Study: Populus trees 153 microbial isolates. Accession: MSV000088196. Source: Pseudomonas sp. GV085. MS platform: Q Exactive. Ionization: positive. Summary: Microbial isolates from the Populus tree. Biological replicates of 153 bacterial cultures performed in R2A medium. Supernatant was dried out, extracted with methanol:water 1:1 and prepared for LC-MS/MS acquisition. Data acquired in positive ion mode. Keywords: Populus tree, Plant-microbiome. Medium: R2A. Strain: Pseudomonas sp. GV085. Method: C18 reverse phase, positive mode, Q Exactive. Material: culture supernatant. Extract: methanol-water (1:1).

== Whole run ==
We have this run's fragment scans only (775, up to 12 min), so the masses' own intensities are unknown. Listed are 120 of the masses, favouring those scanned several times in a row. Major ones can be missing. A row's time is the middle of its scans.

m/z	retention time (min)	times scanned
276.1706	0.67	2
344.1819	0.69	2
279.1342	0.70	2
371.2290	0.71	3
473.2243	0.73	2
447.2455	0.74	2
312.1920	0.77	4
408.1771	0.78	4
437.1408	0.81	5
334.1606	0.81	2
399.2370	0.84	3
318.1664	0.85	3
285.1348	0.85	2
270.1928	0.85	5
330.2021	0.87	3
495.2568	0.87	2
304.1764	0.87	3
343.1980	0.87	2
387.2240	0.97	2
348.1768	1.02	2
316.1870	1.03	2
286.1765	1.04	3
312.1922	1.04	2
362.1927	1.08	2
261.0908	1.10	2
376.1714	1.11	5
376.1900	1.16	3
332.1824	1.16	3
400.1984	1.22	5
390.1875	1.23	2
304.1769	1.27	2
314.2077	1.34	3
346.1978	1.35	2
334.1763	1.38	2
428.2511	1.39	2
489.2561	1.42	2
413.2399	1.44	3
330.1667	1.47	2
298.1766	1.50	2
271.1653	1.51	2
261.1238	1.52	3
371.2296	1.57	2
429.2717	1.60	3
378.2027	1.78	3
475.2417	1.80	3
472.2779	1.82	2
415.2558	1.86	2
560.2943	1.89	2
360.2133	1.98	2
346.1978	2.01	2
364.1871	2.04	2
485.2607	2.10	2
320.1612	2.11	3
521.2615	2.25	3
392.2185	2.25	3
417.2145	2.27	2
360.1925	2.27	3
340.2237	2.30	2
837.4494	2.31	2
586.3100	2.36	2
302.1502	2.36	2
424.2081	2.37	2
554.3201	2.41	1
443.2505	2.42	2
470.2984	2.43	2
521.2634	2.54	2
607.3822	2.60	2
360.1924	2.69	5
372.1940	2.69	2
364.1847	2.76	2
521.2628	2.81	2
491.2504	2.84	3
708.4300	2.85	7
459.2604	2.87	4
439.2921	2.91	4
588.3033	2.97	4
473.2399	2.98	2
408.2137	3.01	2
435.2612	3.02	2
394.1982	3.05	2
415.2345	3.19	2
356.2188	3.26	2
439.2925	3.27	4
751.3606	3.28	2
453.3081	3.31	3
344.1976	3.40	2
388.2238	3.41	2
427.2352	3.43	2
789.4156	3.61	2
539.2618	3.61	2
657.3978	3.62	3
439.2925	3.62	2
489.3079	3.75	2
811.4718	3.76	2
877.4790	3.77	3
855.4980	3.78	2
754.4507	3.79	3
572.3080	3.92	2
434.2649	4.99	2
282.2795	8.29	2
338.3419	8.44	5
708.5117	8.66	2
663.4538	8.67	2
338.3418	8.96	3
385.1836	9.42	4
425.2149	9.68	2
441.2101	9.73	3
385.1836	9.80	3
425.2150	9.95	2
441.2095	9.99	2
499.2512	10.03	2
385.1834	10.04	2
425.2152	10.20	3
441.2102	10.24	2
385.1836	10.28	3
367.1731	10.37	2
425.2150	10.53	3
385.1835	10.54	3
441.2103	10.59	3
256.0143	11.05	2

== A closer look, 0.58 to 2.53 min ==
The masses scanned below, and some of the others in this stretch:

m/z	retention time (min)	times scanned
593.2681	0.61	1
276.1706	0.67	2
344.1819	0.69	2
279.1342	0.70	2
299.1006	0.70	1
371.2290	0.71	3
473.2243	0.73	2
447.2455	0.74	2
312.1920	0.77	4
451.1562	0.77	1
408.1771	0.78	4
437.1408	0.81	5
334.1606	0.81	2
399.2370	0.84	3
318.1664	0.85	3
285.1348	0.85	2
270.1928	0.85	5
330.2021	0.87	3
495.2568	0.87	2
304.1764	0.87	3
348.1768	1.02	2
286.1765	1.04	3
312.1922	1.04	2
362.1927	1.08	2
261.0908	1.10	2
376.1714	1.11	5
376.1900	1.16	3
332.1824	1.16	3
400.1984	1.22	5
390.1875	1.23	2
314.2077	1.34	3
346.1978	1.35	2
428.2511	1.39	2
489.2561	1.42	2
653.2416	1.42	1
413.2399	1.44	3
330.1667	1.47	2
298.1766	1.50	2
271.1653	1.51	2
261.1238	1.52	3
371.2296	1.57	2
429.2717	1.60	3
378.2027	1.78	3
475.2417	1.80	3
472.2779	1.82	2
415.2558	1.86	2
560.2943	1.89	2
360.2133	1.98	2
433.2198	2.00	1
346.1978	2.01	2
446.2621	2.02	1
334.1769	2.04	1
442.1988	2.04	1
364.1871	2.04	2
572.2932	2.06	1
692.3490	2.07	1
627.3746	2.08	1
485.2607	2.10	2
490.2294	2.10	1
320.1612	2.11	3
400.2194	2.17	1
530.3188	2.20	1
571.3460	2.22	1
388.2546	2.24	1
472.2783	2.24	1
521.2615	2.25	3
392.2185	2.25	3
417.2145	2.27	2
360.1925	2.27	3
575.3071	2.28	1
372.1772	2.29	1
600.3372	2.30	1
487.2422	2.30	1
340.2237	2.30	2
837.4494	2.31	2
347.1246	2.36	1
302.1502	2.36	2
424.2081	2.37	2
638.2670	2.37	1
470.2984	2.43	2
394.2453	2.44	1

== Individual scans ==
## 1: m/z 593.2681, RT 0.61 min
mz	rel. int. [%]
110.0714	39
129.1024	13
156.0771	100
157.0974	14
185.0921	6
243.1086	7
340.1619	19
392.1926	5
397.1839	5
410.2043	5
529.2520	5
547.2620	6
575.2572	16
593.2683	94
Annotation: Ion C25H37N8O9+, likely [M+H]+ of C25H36N8O9; structure open. Estimated probability 0.97. Likely class: Polypeptides.
Peaks: 110.0714 = C5H8N3+; 156.0771 = C6H10N3O2+; 157.0974 = C7H13N2O2+; 185.0921 = C8H13N2O3+; 397.1839 = C16H25N6O6+ (loss of C9H12N2O3); 410.2043 = C18H28N5O6+ (loss of C7H9N3O3); 529.2520 = C24H33N8O6+ (loss of CH2O2 + H2O); 547.2620 = C24H35N8O7+ (loss of CH2O2); 575.2572 = C25H35N8O8+ (loss of H2O); 593.2683 = C25H37N8O9+ precursor

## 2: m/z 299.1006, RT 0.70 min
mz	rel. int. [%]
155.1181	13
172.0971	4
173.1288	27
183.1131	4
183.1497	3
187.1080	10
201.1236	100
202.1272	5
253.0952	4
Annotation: Ion C9H20N2O7P+, likely [M+H]+ of C9H19N2O7P; structure open. Estimated probability 0.95. Likely class: Carboxylic acids and derivatives.
Peaks: 155.1181 = C8H15N2O+ (loss of CH5O6P); 173.1288 = C8H17N2O2+ (loss of CH3O5P); 187.1080 = C8H15N2O3+ (loss of CH5O4P); 201.1236 = C9H17N2O3+ (loss of H3PO4); 253.0952 = C8H18N2O5P+ (loss of CH2O2)

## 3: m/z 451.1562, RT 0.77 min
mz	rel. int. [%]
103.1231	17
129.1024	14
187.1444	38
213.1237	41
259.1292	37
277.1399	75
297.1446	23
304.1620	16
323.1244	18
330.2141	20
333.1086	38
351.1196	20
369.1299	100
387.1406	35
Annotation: Ion C17H27N2O12+, likely [M+H]+ of C17H26N2O12; structure open. Estimated probability 0.99. Likely class: Carboxylic acids and derivatives.
Candidates for C17H26N2O12 [M+H]+, with the chance of each: O=C(O)CC(O)(CC(=O)NCCCCCNC(=O)CC(O)(CC(=O)O)C(=O)O)C(=O)O (in silico): 13%; none of these: 87%
Peaks: 103.1231 = C5H15N2+; 187.1444 = C9H19N2O2+; 213.1237 = C10H17N2O3+; 259.1292 = C11H19N2O5+ (loss of C6H8O7); 277.1399 = C11H21N2O6+ (loss of C6H6O6); 297.1446 = C14H21N2O5+ (loss of C3H6O7); 323.1244 = C15H19N2O6+; 333.1086 = C16H17N2O6+; 351.1196 = C16H19N2O7+; 369.1299 = C16H21N2O8+; 387.1406 = C16H23N2O9+ (loss of CH2O2 + H2O)

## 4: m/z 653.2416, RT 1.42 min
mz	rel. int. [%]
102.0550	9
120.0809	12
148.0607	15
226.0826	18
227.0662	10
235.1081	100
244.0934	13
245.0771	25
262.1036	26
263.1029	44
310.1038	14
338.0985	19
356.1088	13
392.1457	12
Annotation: Ion C27H37N6O13+, likely [M+H]+ of C27H36N6O13; structure open. Estimated probability 0.99. Likely class: Polypeptides.
Candidates for C27H36N6O13 [M+H]+, with the chance of each: NC(=O)CC(NC(=O)C(CCC(=O)O)NC(=O)C(Cc1ccccc1)NC(=O)C(N)CC(=O)O)C(=O)NC(CCC(=O)O)C(=O)O (in silico): 16%; none of these: 84%
Peaks: 102.0550 = C4H8NO2+; 148.0607 = C5H10NO4+; 226.0826 = C9H12N3O4+; 227.0662 = C9H11N2O5+; 235.1081 = C12H15N2O3+; 244.0934 = C9H14N3O5+; 245.0771 = C9H13N2O6+; 262.1036 = C9H16N3O6+; 263.1029 = C13H15N2O4+; 310.1038 = C13H16N3O6+; 338.0985 = C14H16N3O7+; 392.1457 = C18H22N3O7+

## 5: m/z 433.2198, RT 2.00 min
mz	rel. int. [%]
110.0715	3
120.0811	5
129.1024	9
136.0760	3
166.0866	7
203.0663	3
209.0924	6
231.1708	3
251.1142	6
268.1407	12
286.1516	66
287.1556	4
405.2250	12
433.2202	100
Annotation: Ion C20H29N6O5+, likely [M+H]+ of C20H28N6O5; structure open. Estimated probability 0.85. Likely class: Polypeptides.
Peaks: 110.0715 = C5H8N3+; 136.0760 = C8H10NO+; 166.0866 = C9H12NO2+; 203.0663 = C7H11N2O5+; 209.0924 = C10H13N2O3+; 231.1708 = C11H23N2O3+; 251.1142 = C11H15N4O3+ (loss of C9H14N2O2); 268.1407 = C11H18N5O3+ (loss of C9H11NO2); 286.1516 = C11H20N5O4+ (loss of C9H9NO); 405.2250 = C19H29N6O4+ (loss of CO); 433.2202 = C20H29N6O5+ precursor

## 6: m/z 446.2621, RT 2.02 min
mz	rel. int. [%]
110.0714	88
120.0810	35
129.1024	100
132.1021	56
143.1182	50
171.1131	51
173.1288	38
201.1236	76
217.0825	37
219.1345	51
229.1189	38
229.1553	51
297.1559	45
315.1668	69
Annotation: By mass alone: 173.1288 C8H17N2O2+, 171.1131 C8H15N2O2+, 143.1182 C7H15N2O+, 132.1021 C6H14NO2+, 110.0714 C5H8N3+. Candidate ion formulas, none certain: C19H36N5O7+, score 0.18.

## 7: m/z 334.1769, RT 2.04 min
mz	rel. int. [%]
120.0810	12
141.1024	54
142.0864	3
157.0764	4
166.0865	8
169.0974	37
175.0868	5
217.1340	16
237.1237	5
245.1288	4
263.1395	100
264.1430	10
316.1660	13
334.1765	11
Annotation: [M+H]+ of C17H23N3O4; a weak lead is Ala-Pro-Phe, CC(N)C(=O)N1CCCC1C(=O)NC(Cc1ccccc1)C(=O)O or something close to it. Estimated probability 0.50.
Peaks: 141.1024 = C7H13N2O+ (loss of C10H11NO3); 166.0865 = C9H12NO2+ (loss of C8H12N2O2); 169.0974 = C8H13N2O2+ (loss of C9H11NO2); 175.0868 = C10H11N2O+ (loss of C7H13NO3); 217.1340 = C13H17N2O+ (loss of C4H7NO3); 237.1237 = C12H17N2O3+ (loss of C5H7NO); 245.1288 = C14H17N2O2+ (loss of C3H7NO2); 263.1395 = C14H19N2O3+ (loss of C3H5NO); 316.1660 = C17H22N3O3+ (loss of H2O); 334.1765 = C17H24N3O4+ precursor

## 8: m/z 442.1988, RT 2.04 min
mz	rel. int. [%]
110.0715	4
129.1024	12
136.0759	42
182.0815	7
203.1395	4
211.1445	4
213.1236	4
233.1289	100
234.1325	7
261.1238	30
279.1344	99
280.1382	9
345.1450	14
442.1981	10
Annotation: [M+H]+ of C23H27N3O6; a weak lead is Pro-Tyr-Tyr, O=C(O)C(Cc1ccc(O)cc1)NC(=O)C(Cc1ccc(O)cc1)NC(=O)C1CCCN1 or something close to it. Estimated probability 0.52. Likely class: Polypeptides.
Candidates for C23H27N3O6 [M+H]+, with the chance of each: Pro-Tyr-Tyr, O=C(O)C(Cc1ccc(O)cc1)NC(=O)C(Cc1ccc(O)cc1)NC(=O)C1CCCN1: 38%; none of these: 62%
Peaks: 136.0759 = C8H10NO+; 182.0815 = C9H12NO3+; 233.1289 = C13H17N2O2+; 261.1238 = C14H17N2O3+ (loss of C9H11NO3); 279.1344 = C14H19N2O4+ (loss of C9H9NO2); 345.1450 = C18H21N2O5+ (loss of C5H7NO); 442.1981 = C23H28N3O6+ precursor

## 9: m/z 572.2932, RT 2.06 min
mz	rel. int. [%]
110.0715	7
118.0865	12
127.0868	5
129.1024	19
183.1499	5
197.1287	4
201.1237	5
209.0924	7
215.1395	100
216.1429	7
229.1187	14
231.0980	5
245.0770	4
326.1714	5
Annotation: Ion C25H42N5O10+, likely [M+H]+ of C25H41N5O10; structure open. Estimated probability 0.87.
Peaks: 110.0715 = C5H8N3+; 118.0865 = C5H12NO2+; 127.0868 = C6H11N2O+; 183.1499 = C10H19N2O+; 197.1287 = C10H17N2O2+; 201.1237 = C9H17N2O3+; 209.0924 = C10H13N2O3+; 215.1395 = C10H19N2O3+; 229.1187 = C10H17N2O4+; 231.0980 = C9H15N2O5+; 326.1714 = C15H24N3O5+

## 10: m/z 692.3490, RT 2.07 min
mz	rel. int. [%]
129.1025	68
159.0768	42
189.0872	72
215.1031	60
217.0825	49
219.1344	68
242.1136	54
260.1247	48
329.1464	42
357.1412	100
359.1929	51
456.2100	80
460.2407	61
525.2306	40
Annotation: By mass alone: 159.0768 C6H11N2O3+.

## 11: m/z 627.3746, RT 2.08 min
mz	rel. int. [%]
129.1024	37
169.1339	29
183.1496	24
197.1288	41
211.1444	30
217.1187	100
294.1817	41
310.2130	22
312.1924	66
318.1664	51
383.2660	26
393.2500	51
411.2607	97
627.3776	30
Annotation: [M+H]+ of C29H50N6O9; a weak lead is CCC(C)C(NC(=O)C1CCCN1C(=O)C(N)C(C)C)C(=O)NC(C(=O)N1CCCC1C(=O)NC(C(=O)O)C(C)O)C(C)O or something close to it. Estimated probability 0.52. Likely class: Polypeptides.
Candidates for C29H50N6O9 [M+H]+, with the chance of each: CCC(C)C(NC(=O)C1CCCN1C(=O)C(N)C(C)C)C(=O)NC(C(=O)N1CCCC1C(=O)NC(C(=O)O)C(C)O)C(C)O: 38%; CC(C)CC(NC(=O)C1CCCN1C(=O)C(N)C(C)C)C(=O)NC(C(=O)N1CCCC1C(=O)NC(C(=O)O)C(C)O)C(C)O (in silico): 4%; none of these: 58%
Peaks: 169.1339 = C9H17N2O+; 183.1496 = C10H19N2O+; 197.1288 = C10H17N2O2+; 211.1444 = C11H19N2O2+; 217.1187 = C9H17N2O4+; 294.1817 = C15H24N3O3+; 310.2130 = C16H28N3O3+; 312.1924 = C15H26N3O4+; 318.1664 = C13H24N3O6+; 383.2660 = C19H35N4O4+; 627.3776 = C29H51N6O9+ precursor

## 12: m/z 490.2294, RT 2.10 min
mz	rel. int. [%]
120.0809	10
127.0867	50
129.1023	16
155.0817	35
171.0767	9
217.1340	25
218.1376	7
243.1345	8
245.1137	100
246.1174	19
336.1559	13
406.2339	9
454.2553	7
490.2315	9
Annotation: Ion C23H32N5O7+, likely [M+H]+ of C23H31N5O7; structure open. Estimated probability 0.90. Likely class: Polypeptides.
Peaks: 127.0867 = C6H11N2O+; 155.0817 = C7H11N2O2+; 171.0767 = C7H11N2O3+; 217.1340 = C13H17N2O+; 243.1345 = C11H19N2O4+; 245.1137 = C10H17N2O5+; 336.1559 = C16H22N3O5+ (loss of C7H10N2O2); 406.2339 = C21H32N3O5+ (loss of C2N2O2); 490.2315 = C23H32N5O7+ precursor

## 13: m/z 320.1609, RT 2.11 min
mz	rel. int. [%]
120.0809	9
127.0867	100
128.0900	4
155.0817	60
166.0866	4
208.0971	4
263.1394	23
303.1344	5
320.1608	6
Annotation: Likely Gly-Pro-Phe, NCC(=O)N1CCCC1C(=O)NC(Cc1ccccc1)C(=O)O or a close isomer (C16H21N3O4, [M+H]+). Estimated probability 0.74.
Peaks: 127.0867 = C6H11N2O+ (loss of C10H11NO3); 155.0817 = C7H11N2O2+ (loss of C9H11NO2); 166.0866 = C9H12NO2+ (loss of C7H10N2O2); 263.1394 = C14H19N2O3+ (loss of C2H3NO); 303.1344 = C16H19N2O4+ (loss of NH3); 320.1608 = C16H22N3O4+ precursor

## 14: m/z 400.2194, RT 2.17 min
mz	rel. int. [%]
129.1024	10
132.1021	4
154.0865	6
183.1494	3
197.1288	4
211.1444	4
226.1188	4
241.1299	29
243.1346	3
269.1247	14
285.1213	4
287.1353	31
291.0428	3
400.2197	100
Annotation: Best ion formula, uncertain: C17H30N5O6+. This ion alone may not settle the call. Estimated probability 0.65.
Peaks: 132.1021 = C6H14NO2+; 154.0865 = C8H12NO2+; 183.1494 = C10H19N2O+; 197.1288 = C10H17N2O2+; 211.1444 = C11H19N2O2+ (loss of C6H11N3O4); 226.1188 = C10H16N3O3+ (loss of C7H14N2O3); 241.1299 = C10H17N4O3+ (loss of C7H13NO3); 269.1247 = C11H17N4O4+ (loss of C6H13NO2); 287.1353 = C11H19N4O5+ (loss of C6H11NO); 400.2197 = C17H30N5O6+ precursor

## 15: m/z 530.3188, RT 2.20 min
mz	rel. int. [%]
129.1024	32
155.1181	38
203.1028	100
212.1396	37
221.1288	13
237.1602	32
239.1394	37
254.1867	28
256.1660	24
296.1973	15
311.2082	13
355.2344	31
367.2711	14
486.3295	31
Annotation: Precursor loses CO2 to 486.3295. By mass alone: 155.1181 C8H15N2O+. Candidate ion formulas, none certain: C24H44N5O8+, score 0.17.

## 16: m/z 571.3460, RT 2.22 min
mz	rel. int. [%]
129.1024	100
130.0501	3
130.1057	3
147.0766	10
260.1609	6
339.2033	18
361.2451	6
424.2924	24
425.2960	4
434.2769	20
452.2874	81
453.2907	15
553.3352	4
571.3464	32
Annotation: Ion C26H47N6O8+, likely [M+H]+ of C26H46N6O8; structure open. Estimated probability 0.89. Likely class: Macrolactams. A better scan would help confirm this.
Peaks: 147.0766 = C5H11N2O3+; 260.1609 = C11H22N3O4+; 339.2033 = C16H27N4O4+; 361.2451 = C16H33N4O5+; 452.2874 = C22H38N5O5+ (loss of C4H9NO3); 571.3464 = C26H47N6O8+ precursor

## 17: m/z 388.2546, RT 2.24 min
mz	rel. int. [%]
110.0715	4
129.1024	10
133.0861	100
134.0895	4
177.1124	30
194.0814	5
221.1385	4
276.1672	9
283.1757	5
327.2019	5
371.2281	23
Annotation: [M+NH4]+ of C16H34O9, probably Octaethylene glycol, OCCOCCOCCOCCOCCOCCOCCOCCO. Estimated probability 0.89.
Candidates for C16H34O9 [M+NH4]+, with the chance of each: Octaethylene glycol, OCCOCCOCCOCCOCCOCCOCCOCCO: 89%; none of these: 11%
Peaks: 133.0861 = C6H13O3+ (piece *CCOCCOCCO); 177.1124 = C8H17O4+ (piece *CCOCCOCCOCCO); 194.0814 = C10H12NO3+; 283.1757 = C12H27O7+ (piece *OCCOCCOCCOCCOCCOCCO); 327.2019 = C14H31O8+ (piece *OCCOCCOCCOCCOCCOCCOCCO); 371.2281 = C16H35O9+ (loss of NH3)

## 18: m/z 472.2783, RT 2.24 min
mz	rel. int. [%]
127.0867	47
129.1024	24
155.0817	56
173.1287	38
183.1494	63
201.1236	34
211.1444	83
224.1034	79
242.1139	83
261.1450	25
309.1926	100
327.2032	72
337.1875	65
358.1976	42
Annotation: Best ion formula, uncertain: C21H38N5O7+. Estimated probability 0.68.
Peaks: 127.0867 = C6H11N2O+; 155.0817 = C7H11N2O2+; 173.1287 = C8H17N2O2+; 183.1494 = C10H19N2O+; 201.1236 = C9H17N2O3+; 211.1444 = C11H19N2O2+; 224.1034 = C10H14N3O3+; 242.1139 = C10H16N3O4+; 261.1450 = C11H21N2O5+; 309.1926 = C15H25N4O3+ (loss of C6H13NO4); 327.2032 = C15H27N4O4+ (loss of C6H11NO3); 337.1875 = C16H25N4O4+ (loss of C5H13NO3); 358.1976 = C16H28N3O6+ (loss of C5H10N2O)

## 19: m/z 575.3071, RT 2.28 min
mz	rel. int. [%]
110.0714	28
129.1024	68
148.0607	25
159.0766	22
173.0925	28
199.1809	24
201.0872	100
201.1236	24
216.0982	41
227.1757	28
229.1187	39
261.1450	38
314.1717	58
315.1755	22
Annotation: By mass alone: 173.0925 C7H13N2O3+, 159.0766 C6H11N2O3+, 148.0607 C5H10NO4+, 110.0714 C5H8N3+. Candidate ion formulas, none certain: C29H43N4O8+, score 0.20.

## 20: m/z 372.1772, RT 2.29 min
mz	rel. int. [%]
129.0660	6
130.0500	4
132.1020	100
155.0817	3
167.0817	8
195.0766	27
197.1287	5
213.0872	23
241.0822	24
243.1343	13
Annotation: Ion C16H26N3O7+, likely [M+H]+ of C16H25N3O7; structure open. Estimated probability 0.73.
Candidates, with the chance of each: Glu-Glu-Ile, CCC(C)C(NC(=O)C(CCC(=O)O)NC(=O)C(N)CCC(=O)O)C(=O)O as [M+H-H2O]+: 5%; Glu-Glu-Leu, CC(C)CC(NC(=O)C(CCC(=O)O)NC(=O)C(N)CCC(=O)O)C(=O)O as [M+H-H2O]+: 4%; CCC(C)C(NC(=O)C(CCC(=O)O)NC(=O)C1CCC(=O)N1)C(=O)O as [M+H]+ (in silico): 4%; none of these: 87%
Peaks: 129.0660 = C5H9N2O2+; 132.1020 = C6H14NO2+; 167.0817 = C8H11N2O2+; 195.0766 = C9H11N2O3+ (loss of C7H15NO4); 197.1287 = C10H17N2O2+ (loss of C6H9NO5); 213.0872 = C9H13N2O4+ (loss of C7H13NO3); 241.0822 = C10H13N2O5+ (loss of C6H13NO2); 243.1343 = C11H19N2O4+ (loss of C5H7NO3)

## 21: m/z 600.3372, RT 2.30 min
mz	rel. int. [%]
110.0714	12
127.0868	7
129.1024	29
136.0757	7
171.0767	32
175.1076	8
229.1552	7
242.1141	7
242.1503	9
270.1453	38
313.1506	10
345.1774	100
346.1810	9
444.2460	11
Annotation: Ion C26H46N7O9+, likely [M+H]+ of C26H45N7O9; structure open. Estimated probability 0.77.
Peaks: 110.0714 = C5H8N3+; 127.0868 = C6H11N2O+; 136.0757 = C8H10NO+; 171.0767 = C7H11N2O3+; 175.1076 = C7H15N2O3+; 229.1552 = C11H21N2O3+; 242.1503 = C11H20N3O3+; 270.1453 = C12H20N3O4+; 345.1774 = C14H25N4O6+; 444.2460 = C19H34N5O7+ (loss of C7H12N2O2)

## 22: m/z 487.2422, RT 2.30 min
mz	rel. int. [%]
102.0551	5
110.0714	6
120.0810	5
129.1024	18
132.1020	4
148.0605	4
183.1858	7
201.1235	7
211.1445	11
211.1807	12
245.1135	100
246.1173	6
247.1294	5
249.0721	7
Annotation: By mass alone: 110.0714 C5H8N3+, 102.0551 C4H8NO2+.

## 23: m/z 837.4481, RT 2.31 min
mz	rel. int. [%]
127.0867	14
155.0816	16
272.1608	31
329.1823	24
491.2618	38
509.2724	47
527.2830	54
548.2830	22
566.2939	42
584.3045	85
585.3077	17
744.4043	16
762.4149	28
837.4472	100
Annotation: Precursor loses C2H5NO2 to 762.4149. By mass alone: 155.0816 C7H11N2O2+, 127.0867 C6H11N2O+.

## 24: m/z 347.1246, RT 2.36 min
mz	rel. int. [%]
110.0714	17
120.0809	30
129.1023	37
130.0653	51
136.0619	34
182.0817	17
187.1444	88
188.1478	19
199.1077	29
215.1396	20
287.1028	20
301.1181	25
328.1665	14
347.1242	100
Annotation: Best ion formula, uncertain: C17H19N2O6+. A better scan would help confirm this. Estimated probability 0.85.
Peaks: 130.0653 = C9H8N+; 182.0817 = C9H12NO3+ (loss of C8H7NO3); 199.1077 = C9H15N2O3+ (loss of C8H4O3); 287.1028 = C15H15N2O4+ (loss of C2H4O2); 301.1181 = C16H17N2O4+ (loss of CH2O2); 347.1242 = C17H19N2O6+ precursor

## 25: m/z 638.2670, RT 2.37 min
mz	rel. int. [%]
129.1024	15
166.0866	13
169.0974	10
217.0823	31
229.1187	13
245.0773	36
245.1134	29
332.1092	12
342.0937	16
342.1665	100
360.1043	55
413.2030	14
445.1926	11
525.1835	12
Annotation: Ion C28H40N5O12+, likely [M+H]+ of C28H39N5O12; structure open. Estimated probability 0.87. Likely class: Carboxylic acids and derivatives. A better scan would help confirm this.
Peaks: 166.0866 = C9H12NO2+; 169.0974 = C8H13N2O2+; 217.0823 = C8H13N2O5+; 229.1187 = C10H17N2O4+; 245.0773 = C9H13N2O6+; 245.1134 = C10H17N2O5+; 332.1092 = C12H18N3O8+; 342.0937 = C13H16N3O8+; 342.1665 = C15H24N3O6+; 360.1043 = C13H18N3O9+; 445.1926 = C18H29N4O9+ (loss of C10H11NO3); 525.1835 = C22H29N4O11+ (loss of C6H11NO)

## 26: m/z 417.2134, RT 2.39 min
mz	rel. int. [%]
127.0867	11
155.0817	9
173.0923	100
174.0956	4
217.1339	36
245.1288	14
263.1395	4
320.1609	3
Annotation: [M+H]+ of C21H28N4O5; a weak lead is O=C(O)CNC(=O)C1CCCN1C(=O)C(Cc1ccccc1)NC(=O)C1CCCN1 or something close to it. Estimated probability 0.53.
Peaks: 127.0867 = C6H11N2O+; 155.0817 = C7H11N2O2+; 173.0923 = C7H13N2O3+; 217.1339 = C13H17N2O+; 245.1288 = C14H17N2O2+ (loss of C7H12N2O3)

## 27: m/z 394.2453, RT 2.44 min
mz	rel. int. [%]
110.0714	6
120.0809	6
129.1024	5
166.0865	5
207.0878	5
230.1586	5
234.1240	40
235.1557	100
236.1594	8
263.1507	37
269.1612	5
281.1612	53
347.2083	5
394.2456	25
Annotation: Formula only (level 4): C19H31N5O4, [M+H]+.
Peaks: 110.0714 = C5H8N3+; 166.0865 = C9H12NO2+; 207.0878 = C9H11N4O2+ (loss of C10H21NO2); 234.1240 = C12H16N3O2+ (loss of C7H16N2O2); 235.1557 = C12H19N4O+ (loss of C7H13NO3); 263.1507 = C13H19N4O2+ (loss of C6H13NO2); 269.1612 = C12H21N4O3+ (loss of C7H11NO); 281.1612 = C13H21N4O3+ (loss of C6H11NO); 347.2083 = C18H27N4O3+ (loss of CH5NO); 394.2456 = C19H32N5O4+ precursor

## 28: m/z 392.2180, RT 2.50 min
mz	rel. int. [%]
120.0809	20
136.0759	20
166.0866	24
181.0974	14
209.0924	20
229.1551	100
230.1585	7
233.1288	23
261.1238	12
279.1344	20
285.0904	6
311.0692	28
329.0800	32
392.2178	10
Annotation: [M+H]+ of C20H29N3O5; a weak lead is Tyr-Pro-Ile, CCC(C)C(NC(=O)C1CCCN1C(=O)C(N)Cc1ccc(O)cc1)C(=O)O or something close to it. Estimated probability 0.51.
Peaks: 136.0759 = C8H10NO+; 166.0866 = C9H12NO2+; 181.0974 = C9H13N2O2+; 209.0924 = C10H13N2O3+ (loss of C10H17NO2); 229.1551 = C11H21N2O3+ (loss of C9H9NO2); 233.1288 = C13H17N2O2+ (loss of C7H13NO3); 261.1238 = C14H17N2O3+ (loss of C6H13NO2); 279.1344 = C14H19N2O4+ (loss of C6H11NO); 392.2178 = C20H30N3O5+ precursor

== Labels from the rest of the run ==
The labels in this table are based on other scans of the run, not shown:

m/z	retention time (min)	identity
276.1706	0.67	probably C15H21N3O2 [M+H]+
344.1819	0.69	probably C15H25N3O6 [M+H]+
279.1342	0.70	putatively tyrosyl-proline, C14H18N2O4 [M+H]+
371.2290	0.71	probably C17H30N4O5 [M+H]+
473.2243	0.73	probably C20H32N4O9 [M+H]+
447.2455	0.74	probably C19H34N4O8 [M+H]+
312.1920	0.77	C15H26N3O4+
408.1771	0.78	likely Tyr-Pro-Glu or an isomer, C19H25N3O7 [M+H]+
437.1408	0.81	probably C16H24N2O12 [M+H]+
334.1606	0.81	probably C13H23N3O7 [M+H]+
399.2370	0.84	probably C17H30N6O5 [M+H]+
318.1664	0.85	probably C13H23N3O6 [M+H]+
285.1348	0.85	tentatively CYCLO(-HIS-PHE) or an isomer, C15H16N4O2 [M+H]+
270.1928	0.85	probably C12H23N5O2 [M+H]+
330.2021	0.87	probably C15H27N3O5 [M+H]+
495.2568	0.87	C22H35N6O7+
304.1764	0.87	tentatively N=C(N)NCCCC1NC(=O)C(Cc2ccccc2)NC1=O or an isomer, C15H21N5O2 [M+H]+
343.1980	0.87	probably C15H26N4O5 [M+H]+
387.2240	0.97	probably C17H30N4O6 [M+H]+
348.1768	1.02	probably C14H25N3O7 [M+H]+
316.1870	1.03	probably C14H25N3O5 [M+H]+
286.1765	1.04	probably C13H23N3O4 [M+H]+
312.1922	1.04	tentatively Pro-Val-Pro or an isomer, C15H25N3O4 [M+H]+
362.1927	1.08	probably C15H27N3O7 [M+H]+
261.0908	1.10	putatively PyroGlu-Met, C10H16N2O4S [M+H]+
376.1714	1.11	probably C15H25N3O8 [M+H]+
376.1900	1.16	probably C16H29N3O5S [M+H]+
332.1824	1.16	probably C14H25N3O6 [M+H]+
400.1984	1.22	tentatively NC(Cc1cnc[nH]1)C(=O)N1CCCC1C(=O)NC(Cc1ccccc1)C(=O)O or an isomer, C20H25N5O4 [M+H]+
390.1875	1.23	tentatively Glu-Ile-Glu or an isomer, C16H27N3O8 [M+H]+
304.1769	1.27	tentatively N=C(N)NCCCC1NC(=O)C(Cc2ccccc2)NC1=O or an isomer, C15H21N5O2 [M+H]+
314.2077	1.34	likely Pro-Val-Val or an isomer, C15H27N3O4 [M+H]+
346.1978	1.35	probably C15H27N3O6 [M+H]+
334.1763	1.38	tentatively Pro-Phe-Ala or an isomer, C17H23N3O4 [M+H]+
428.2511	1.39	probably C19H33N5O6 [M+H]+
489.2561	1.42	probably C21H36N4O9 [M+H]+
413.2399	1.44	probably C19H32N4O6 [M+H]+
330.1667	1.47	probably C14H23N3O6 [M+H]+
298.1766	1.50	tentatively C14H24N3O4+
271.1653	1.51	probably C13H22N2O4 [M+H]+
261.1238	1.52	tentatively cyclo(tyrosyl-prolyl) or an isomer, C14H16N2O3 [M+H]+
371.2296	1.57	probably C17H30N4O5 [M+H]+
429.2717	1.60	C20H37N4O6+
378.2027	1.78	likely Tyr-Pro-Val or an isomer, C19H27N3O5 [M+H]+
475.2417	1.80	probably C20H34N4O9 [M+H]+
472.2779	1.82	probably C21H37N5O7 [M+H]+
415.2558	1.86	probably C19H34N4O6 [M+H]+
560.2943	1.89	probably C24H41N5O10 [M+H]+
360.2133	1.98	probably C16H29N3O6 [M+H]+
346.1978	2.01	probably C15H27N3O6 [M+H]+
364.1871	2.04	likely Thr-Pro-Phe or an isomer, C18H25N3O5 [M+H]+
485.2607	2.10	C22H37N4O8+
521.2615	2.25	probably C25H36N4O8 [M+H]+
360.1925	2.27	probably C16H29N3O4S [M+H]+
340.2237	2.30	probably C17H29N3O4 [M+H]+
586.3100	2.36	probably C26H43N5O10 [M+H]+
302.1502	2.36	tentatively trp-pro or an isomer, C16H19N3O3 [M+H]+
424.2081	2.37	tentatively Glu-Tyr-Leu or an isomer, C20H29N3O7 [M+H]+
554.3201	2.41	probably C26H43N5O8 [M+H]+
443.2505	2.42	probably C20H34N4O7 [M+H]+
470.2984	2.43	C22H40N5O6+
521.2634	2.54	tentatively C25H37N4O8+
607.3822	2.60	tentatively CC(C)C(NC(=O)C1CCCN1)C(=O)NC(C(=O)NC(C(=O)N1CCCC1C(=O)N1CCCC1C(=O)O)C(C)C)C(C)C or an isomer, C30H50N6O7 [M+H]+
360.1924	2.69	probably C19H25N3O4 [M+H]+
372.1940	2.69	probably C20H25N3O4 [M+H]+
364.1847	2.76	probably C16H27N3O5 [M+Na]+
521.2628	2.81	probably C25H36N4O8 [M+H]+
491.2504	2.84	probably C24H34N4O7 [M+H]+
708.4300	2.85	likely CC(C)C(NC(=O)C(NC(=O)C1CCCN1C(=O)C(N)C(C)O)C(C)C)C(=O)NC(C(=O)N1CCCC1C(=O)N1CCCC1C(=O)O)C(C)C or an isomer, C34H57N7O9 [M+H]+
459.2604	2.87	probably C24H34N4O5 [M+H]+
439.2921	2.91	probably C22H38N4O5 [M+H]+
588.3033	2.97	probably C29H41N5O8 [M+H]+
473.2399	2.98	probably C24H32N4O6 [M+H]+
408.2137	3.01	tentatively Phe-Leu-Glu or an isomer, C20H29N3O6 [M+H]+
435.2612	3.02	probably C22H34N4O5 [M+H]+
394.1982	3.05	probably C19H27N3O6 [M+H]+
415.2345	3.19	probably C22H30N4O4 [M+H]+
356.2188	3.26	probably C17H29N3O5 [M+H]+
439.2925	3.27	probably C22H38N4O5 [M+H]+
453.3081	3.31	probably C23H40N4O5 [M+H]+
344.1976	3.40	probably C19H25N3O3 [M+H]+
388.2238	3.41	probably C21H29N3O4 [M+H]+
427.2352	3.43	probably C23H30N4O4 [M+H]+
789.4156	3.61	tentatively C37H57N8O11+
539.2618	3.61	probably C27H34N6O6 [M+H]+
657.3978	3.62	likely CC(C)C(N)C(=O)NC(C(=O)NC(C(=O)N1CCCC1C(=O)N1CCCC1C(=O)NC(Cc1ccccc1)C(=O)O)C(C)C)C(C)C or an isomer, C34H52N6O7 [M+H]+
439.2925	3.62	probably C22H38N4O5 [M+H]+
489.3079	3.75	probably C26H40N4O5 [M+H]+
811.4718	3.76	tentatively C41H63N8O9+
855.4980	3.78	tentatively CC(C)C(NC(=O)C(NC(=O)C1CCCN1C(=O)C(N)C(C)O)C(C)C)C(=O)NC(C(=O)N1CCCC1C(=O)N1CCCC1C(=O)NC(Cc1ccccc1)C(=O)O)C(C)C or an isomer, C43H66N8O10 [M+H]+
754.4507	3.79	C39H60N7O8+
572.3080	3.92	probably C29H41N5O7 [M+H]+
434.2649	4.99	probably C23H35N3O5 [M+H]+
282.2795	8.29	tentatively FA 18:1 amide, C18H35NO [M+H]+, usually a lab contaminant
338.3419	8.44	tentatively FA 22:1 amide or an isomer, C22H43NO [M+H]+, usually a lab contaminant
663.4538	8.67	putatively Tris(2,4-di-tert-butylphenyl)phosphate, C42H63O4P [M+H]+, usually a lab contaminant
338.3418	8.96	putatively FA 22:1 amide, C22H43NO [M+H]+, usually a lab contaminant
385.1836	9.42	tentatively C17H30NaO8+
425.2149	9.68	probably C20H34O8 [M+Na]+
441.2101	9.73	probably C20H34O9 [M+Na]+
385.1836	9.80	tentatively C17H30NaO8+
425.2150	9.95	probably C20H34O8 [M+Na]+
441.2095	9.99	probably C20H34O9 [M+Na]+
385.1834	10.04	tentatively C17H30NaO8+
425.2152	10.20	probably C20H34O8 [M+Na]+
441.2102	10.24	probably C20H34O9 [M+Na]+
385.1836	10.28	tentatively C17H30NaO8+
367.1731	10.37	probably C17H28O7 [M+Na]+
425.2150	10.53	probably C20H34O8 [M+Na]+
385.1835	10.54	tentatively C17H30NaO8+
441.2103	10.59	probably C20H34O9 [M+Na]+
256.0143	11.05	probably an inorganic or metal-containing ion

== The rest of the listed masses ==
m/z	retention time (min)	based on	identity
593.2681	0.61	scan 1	probably C25H36N8O9 [M+H]+
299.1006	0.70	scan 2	probably C9H19N2O7P [M+H]+
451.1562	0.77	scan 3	probably C17H26N2O12 [M+H]+
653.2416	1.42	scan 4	probably C27H36N6O13 [M+H]+
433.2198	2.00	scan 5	probably C20H28N6O5 [M+H]+
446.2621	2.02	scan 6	not assigned
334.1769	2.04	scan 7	tentatively Ala-Pro-Phe or an isomer, C17H23N3O4 [M+H]+
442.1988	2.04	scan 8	tentatively Pro-Tyr-Tyr or an isomer, C23H27N3O6 [M+H]+
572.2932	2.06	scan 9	probably C25H41N5O10 [M+H]+
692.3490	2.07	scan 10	not assigned
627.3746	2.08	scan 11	tentatively CCC(C)C(NC(=O)C1CCCN1C(=O)C(N)C(C)C)C(=O)NC(C(=O)N1CCCC1C(=O)NC(C(=O)O)C(C)O)C(C)O or an isomer, C29H50N6O9 [M+H]+
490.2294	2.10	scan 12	probably C23H31N5O7 [M+H]+
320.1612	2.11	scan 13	likely Gly-Pro-Phe or an isomer, C16H21N3O4 [M+H]+
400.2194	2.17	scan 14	tentatively C17H30N5O6+
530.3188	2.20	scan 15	not assigned
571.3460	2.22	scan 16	probably C26H46N6O8 [M+H]+
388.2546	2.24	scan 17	likely Octaethylene glycol, C16H34O9 [M+NH4]+, usually a lab contaminant
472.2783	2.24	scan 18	tentatively C21H38N5O7+
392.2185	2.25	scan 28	tentatively Tyr-Pro-Ile or an isomer, C20H29N3O5 [M+H]+
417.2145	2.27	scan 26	tentatively O=C(O)CNC(=O)C1CCCN1C(=O)C(Cc1ccccc1)NC(=O)C1CCCN1 or an isomer, C21H28N4O5 [M+H]+
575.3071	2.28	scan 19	not assigned
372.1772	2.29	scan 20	probably C16H25N3O7 [M+H]+
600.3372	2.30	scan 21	probably C26H45N7O9 [M+H]+
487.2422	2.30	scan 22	not assigned
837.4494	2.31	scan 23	not assigned
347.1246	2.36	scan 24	tentatively C17H19N2O6+
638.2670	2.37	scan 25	probably C28H39N5O12 [M+H]+
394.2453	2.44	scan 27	probably C19H31N5O4 [M+H]+
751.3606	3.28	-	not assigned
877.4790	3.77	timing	probably [M+Na]+ of the molecule that gives 855.4980 (C43H66N8O10)
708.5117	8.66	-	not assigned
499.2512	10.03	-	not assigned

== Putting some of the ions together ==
- At 3.78 min, 2 masses probably come from one molecule, tentatively CC(C)C(NC(=O)C(NC(=O)C1CCCN1C(=O)C(N)C(C)O)C(C)C)C(=O)NC(C(=O)N1CCCC1C(=O)N1CCCC1C(=O)NC(Cc1ccccc1)C(=O)O)C(C)C or an isomer (C43H66N8O10): 855.4980 [M+H]+ and 877.4790 [M+Na]+.